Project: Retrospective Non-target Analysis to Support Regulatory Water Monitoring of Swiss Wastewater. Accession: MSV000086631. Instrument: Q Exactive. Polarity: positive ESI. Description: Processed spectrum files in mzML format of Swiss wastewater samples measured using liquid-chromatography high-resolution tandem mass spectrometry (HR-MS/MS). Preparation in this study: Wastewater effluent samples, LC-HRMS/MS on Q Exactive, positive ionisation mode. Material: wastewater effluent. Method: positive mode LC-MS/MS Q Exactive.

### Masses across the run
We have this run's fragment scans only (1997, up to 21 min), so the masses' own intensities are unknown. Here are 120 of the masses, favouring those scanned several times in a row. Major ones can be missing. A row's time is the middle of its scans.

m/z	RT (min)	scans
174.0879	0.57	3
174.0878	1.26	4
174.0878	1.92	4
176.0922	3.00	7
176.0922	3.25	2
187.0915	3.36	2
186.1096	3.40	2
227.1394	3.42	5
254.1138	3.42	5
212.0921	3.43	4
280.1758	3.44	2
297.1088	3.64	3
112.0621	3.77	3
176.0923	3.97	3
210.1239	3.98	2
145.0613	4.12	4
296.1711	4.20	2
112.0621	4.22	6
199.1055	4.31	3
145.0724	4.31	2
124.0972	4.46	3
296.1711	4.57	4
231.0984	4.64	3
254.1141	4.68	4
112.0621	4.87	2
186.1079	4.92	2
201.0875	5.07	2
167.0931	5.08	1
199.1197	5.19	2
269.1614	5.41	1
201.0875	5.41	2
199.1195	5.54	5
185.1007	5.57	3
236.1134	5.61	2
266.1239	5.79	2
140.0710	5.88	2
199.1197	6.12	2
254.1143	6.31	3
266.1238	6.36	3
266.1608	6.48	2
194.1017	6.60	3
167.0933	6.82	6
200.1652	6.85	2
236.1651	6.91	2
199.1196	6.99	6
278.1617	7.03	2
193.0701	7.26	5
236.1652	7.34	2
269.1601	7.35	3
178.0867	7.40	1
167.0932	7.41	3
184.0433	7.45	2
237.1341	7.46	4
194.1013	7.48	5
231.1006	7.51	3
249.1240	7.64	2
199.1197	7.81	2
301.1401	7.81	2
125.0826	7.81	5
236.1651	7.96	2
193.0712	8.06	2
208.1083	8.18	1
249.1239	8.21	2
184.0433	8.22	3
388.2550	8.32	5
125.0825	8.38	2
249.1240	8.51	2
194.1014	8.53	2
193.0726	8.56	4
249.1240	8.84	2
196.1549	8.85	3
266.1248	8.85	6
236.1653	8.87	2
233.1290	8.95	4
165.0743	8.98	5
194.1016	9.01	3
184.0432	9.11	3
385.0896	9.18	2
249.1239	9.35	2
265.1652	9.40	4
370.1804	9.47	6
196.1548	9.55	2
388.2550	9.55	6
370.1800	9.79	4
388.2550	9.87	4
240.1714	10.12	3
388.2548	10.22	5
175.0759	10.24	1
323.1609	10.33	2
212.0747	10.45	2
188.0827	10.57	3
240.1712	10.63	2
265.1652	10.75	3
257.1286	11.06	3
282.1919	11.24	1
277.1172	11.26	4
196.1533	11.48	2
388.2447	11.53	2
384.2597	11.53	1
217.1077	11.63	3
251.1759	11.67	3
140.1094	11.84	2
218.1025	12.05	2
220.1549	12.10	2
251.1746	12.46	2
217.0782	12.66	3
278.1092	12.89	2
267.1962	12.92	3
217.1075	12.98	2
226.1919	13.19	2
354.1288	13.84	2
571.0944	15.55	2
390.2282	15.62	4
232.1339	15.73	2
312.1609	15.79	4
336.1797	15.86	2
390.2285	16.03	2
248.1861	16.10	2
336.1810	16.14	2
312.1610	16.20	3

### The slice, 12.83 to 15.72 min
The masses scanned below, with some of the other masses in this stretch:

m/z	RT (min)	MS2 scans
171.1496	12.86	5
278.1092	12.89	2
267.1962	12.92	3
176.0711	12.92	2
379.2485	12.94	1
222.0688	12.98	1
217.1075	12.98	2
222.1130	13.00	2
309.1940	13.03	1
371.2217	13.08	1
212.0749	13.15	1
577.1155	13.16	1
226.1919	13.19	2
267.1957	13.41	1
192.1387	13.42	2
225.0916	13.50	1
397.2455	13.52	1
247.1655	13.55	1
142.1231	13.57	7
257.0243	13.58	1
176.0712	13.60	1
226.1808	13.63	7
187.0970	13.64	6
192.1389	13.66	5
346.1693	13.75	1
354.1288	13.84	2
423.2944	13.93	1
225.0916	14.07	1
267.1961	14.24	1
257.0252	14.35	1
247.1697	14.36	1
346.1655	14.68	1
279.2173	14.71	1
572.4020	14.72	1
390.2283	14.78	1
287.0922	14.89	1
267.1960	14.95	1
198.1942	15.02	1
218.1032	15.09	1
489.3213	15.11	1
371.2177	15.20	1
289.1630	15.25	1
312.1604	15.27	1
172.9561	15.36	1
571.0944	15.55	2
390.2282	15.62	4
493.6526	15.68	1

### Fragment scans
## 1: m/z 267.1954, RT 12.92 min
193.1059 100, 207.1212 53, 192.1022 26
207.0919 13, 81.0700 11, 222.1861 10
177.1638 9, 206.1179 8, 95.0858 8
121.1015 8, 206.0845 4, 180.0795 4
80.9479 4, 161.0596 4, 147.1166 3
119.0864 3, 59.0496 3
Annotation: By mass alone: 121.1015 C9H13+, 95.0858 C7H11+, 81.0700 C6H9+.

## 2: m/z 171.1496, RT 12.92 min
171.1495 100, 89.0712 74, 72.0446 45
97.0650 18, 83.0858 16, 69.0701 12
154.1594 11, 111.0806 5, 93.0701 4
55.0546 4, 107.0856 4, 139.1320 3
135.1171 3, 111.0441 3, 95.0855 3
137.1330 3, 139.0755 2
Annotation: Fragment formulas: 97.0650 C6H9O+, 89.0712 C3H9N2O+, 72.0446 C3H6NO+. [M+H]+ of C9H18N2O; best candidate, uncertain: 3-Cyclohexyl-1,1-dimethylurea, CN(C)C(=O)NC1CCCCC1.
Structure candidates for C9H18N2O [M+H]+, most likely first:
- 3-Cyclohexyl-1,1-dimethylurea, CN(C)C(=O)NC1CCCCC1: 62%
- none of these: 38%

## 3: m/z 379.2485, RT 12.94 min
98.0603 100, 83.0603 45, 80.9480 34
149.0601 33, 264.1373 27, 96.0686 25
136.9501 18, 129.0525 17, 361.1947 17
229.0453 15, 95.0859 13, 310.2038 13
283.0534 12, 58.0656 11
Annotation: By mass alone: 98.0603 C5H8NO+, 95.0859 C7H11+, 83.0603 C4H7N2+, 58.0656 C3H8N+.

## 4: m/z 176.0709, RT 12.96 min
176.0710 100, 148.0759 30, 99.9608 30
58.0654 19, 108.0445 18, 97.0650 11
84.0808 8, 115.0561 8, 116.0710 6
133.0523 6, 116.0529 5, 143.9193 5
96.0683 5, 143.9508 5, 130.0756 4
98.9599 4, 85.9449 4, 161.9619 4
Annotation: Losses from the precursor: CO to 148.0759. Ion formula probably C10H10NO2+. The call may need more than this one scan.

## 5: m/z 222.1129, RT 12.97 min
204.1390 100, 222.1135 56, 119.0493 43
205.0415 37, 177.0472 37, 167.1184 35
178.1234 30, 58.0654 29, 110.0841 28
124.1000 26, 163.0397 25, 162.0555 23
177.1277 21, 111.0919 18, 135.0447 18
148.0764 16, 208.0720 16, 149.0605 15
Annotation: Losses from the precursor: CO2 to 178.1234, C3H9N to 163.0397. Assigned ions: 178.1234 C11H16NO+, 163.0397 C9H7O3+, 162.0555 C9H8NO2+, 135.0447 C8H7O2+, 119.0493 C8H7O+, 58.0654 C3H8N+. Likely formula C12H15NO3 ([M+H]+, ion C12H16NO3+).

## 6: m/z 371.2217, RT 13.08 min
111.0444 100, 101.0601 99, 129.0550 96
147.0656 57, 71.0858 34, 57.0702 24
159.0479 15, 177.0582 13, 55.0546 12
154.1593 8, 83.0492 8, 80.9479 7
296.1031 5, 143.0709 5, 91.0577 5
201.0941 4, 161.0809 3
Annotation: By mass alone: 147.0656 C6H11O4+, 129.0550 C6H9O3+, 111.0444 C6H7O2+, 101.0601 C5H9O2+, 71.0858 C5H11+. Formula candidates: C23H31O4+ 0.22.

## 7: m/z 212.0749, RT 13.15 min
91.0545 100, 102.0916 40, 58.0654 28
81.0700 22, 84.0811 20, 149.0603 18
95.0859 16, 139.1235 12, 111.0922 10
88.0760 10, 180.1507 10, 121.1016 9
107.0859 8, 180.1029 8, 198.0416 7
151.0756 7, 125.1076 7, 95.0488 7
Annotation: Assigned ions: 91.0545 C7H7+, 58.0654 C3H8N+. Ion formula probably C10H14NO2S+.

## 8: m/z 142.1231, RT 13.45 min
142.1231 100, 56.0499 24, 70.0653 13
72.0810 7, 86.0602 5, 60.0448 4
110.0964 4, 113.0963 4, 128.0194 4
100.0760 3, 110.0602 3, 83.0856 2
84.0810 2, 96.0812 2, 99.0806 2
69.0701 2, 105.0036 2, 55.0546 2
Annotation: Peaks explained: 86.0602 C4H8NO+, 72.0810 C4H10N+, 70.0653 C4H8N+, 56.0499 C3H6N+. Composition C8H16NO+; not identified further.

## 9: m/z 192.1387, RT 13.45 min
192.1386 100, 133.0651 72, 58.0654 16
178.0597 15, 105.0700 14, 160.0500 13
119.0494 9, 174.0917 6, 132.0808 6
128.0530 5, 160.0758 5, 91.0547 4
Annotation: Assigned ions: 133.0651 C9H9O+, 58.0654 C3H8N+. Composition C12H18NO+; not identified further.

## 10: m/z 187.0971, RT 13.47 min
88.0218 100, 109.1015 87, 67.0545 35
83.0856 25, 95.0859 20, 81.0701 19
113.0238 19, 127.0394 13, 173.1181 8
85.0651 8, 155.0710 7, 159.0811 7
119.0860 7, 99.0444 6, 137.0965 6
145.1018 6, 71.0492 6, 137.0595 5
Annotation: Peaks explained: 109.1015 C8H13+, 83.0856 C6H11+, 67.0545 C5H7+. Likely formula C9H14O4 ([M+H]+, ion C9H15O4+).

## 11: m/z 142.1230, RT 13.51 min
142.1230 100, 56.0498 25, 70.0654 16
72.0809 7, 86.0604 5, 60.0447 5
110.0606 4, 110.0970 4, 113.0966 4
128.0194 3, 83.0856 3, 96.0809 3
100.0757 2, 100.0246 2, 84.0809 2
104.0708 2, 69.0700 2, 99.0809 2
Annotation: Peaks explained: 86.0604 C4H8NO+, 72.0809 C4H10N+, 70.0654 C4H8N+, 56.0498 C3H6N+. Composition C8H16NO+; not identified further.

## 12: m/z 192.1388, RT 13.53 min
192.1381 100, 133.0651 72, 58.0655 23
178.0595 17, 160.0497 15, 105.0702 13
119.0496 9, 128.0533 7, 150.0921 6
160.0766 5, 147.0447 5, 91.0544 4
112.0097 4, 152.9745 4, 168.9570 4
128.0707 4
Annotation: Fragments: 133.0651 C9H9O+, 58.0655 C3H8N+. Composition C12H18NO+; not identified further.

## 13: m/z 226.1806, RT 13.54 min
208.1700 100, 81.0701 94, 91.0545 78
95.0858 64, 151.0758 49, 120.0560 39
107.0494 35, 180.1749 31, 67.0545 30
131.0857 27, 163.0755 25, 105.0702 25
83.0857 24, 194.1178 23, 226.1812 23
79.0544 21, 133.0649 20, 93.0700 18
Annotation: Assigned ions: 208.1700 C13H22NO+, 95.0858 C7H11+, 91.0545 C7H7+, 81.0701 C6H9+. Likely formula C13H23NO2 ([M+H]+, ion C13H24NO2+).

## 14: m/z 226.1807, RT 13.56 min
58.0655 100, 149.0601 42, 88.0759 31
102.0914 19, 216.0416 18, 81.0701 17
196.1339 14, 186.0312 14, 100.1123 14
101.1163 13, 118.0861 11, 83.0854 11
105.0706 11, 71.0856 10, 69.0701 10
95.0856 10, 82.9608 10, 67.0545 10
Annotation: Fragments: 88.0759 C4H10NO+, 58.0655 C3H8N+. Composition C13H24NO2+; not identified further.
Structure candidates for C13H20O2 [M+NH4]+, most likely first:
- 4-Heptyloxyphenol, CCCCCCCOc1ccc(O)cc1: 15%
- none of these: 85%

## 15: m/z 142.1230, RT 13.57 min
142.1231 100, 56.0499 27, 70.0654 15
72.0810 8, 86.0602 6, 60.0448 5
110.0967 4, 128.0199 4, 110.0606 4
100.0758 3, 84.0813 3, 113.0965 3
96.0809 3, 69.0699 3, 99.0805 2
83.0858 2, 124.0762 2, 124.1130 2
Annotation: Fragments: 72.0810 C4H10N+, 70.0654 C4H8N+, 56.0499 C3H6N+. Composition C8H16NO+; not identified further.

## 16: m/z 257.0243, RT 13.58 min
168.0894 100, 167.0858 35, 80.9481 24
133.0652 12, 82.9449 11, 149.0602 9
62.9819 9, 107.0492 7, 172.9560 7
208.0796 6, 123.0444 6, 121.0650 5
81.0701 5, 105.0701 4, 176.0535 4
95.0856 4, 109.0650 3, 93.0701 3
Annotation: By mass alone: 123.0444 C7H7O2+, 107.0492 C7H7O+.

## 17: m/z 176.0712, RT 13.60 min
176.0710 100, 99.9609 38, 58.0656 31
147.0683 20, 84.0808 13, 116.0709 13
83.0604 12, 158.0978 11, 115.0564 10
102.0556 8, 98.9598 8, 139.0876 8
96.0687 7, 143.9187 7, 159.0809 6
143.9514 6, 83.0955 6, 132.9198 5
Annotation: Ion formula probably C10H10NO2+. The call may need more than this one scan.

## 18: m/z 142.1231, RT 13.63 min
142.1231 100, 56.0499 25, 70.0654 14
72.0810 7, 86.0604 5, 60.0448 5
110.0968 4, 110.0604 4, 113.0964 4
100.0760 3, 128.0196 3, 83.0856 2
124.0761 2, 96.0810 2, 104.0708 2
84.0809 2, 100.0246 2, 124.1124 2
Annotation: Fragment formulas: 72.0810 C4H10N+, 70.0654 C4H8N+, 56.0499 C3H6N+. Composition C8H16NO+; not identified further.

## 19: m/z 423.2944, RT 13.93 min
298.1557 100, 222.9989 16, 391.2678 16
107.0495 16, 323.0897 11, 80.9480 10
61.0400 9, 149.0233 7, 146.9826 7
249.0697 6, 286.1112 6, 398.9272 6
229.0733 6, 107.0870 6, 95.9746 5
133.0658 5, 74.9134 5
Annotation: Losses from the precursor: CH4O to 391.2678. By mass alone: 149.0233 C8H5O3+, 107.0495 C7H7O+.

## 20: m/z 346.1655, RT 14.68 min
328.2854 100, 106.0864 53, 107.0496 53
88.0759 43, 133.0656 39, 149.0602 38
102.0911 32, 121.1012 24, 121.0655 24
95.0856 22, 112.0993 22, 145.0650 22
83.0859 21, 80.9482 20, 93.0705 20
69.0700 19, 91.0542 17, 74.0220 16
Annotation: By mass alone: 121.1012 C9H13+, 121.0655 C8H9O+, 107.0496 C7H7O+, 106.0864 C4H12NO2+, 88.0759 C4H10NO+.

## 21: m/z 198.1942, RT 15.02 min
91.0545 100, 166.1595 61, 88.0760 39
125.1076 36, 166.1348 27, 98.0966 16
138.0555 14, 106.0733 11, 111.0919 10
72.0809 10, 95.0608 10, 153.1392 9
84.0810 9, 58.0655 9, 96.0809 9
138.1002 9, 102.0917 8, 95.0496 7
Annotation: No annotation.

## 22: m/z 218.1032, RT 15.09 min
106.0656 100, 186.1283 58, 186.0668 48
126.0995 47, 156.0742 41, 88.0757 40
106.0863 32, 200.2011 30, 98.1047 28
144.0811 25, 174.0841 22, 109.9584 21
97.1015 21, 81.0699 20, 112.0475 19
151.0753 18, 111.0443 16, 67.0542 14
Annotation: By mass alone: 111.0443 C6H7O2+, 106.0863 C4H12NO2+, 88.0757 C4H10NO+, 81.0699 C6H9+, 67.0542 C5H7+.

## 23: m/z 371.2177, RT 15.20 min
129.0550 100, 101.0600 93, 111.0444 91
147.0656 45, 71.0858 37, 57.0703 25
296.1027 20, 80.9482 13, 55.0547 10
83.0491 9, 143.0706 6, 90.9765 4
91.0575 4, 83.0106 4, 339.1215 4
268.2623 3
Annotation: By mass alone: 147.0656 C6H11O4+, 129.0550 C6H9O3+, 111.0444 C6H7O2+, 101.0600 C5H9O2+, 71.0858 C5H11+. Formula candidates: C18H31N2O6+ 0.21.

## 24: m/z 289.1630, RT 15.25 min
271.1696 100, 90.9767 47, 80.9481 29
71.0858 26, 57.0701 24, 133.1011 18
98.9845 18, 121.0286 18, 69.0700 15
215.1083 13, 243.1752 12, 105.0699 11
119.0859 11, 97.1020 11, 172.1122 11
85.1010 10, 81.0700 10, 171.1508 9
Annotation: By mass alone: 133.1011 C10H13+, 105.0699 C8H9+, 71.0858 C5H11+, 69.0700 C5H9+, 57.0701 C4H9+.

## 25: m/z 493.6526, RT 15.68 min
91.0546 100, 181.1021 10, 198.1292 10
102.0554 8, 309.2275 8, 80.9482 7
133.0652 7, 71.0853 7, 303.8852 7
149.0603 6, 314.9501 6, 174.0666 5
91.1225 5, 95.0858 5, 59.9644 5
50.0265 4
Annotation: By mass alone: 102.0554 C4H8NO2+, 95.0858 C7H11+, 91.0546 C7H7+, 71.0853 C5H11+.

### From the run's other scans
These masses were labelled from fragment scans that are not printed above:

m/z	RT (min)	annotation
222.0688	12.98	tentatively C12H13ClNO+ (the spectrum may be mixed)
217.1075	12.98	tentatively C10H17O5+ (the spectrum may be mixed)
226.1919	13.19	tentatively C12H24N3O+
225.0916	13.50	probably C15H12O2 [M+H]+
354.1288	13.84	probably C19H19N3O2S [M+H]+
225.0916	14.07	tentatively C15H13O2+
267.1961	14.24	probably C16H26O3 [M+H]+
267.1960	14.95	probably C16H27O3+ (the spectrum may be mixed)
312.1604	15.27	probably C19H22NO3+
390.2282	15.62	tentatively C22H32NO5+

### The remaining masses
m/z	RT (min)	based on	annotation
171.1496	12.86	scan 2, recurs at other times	tentatively 3-Cyclohexyl-1,1-dimethylurea, C9H18N2O [M+H]+ (perhaps background, or a peak's tail)
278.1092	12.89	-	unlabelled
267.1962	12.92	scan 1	unlabelled
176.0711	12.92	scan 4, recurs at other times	tentatively C10H10NO2+ (perhaps background, or a peak's tail)
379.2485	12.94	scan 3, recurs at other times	unlabelled (perhaps background, or a peak's tail)
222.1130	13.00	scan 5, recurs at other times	probably C12H15NO3 [M+H]+ (perhaps background, or a peak's tail)
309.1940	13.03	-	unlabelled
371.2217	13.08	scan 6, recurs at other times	unlabelled (perhaps background, or a peak's tail)
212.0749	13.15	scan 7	tentatively C10H14NO2S+
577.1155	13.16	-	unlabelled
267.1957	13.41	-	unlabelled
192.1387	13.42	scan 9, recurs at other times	C12H18NO+ (perhaps background, or a peak's tail)
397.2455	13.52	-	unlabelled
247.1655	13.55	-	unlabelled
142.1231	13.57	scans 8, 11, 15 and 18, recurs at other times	C8H16NO+ (perhaps background, or a peak's tail)
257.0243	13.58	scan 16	unlabelled
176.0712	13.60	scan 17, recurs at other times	tentatively C10H10NO2+ (perhaps background, or a peak's tail)
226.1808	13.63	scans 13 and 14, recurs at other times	probably C13H23NO2 [M+H]+ (perhaps background, or a peak's tail)
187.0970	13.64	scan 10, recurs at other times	probably C9H14O4 [M+H]+ (perhaps background, or a peak's tail)
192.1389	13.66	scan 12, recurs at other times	C12H18NO+ (perhaps background, or a peak's tail)
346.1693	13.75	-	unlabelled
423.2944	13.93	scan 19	unlabelled
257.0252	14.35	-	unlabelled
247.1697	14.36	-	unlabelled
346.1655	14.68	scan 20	unlabelled
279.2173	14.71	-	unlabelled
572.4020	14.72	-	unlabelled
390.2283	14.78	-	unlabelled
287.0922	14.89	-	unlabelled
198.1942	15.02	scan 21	unlabelled
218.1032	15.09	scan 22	unlabelled
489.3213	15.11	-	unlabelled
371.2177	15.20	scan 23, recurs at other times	unlabelled (perhaps background, or a peak's tail)
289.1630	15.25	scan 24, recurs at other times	unlabelled (perhaps background, or a peak's tail)
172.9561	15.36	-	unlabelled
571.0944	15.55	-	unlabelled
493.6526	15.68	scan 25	unlabelled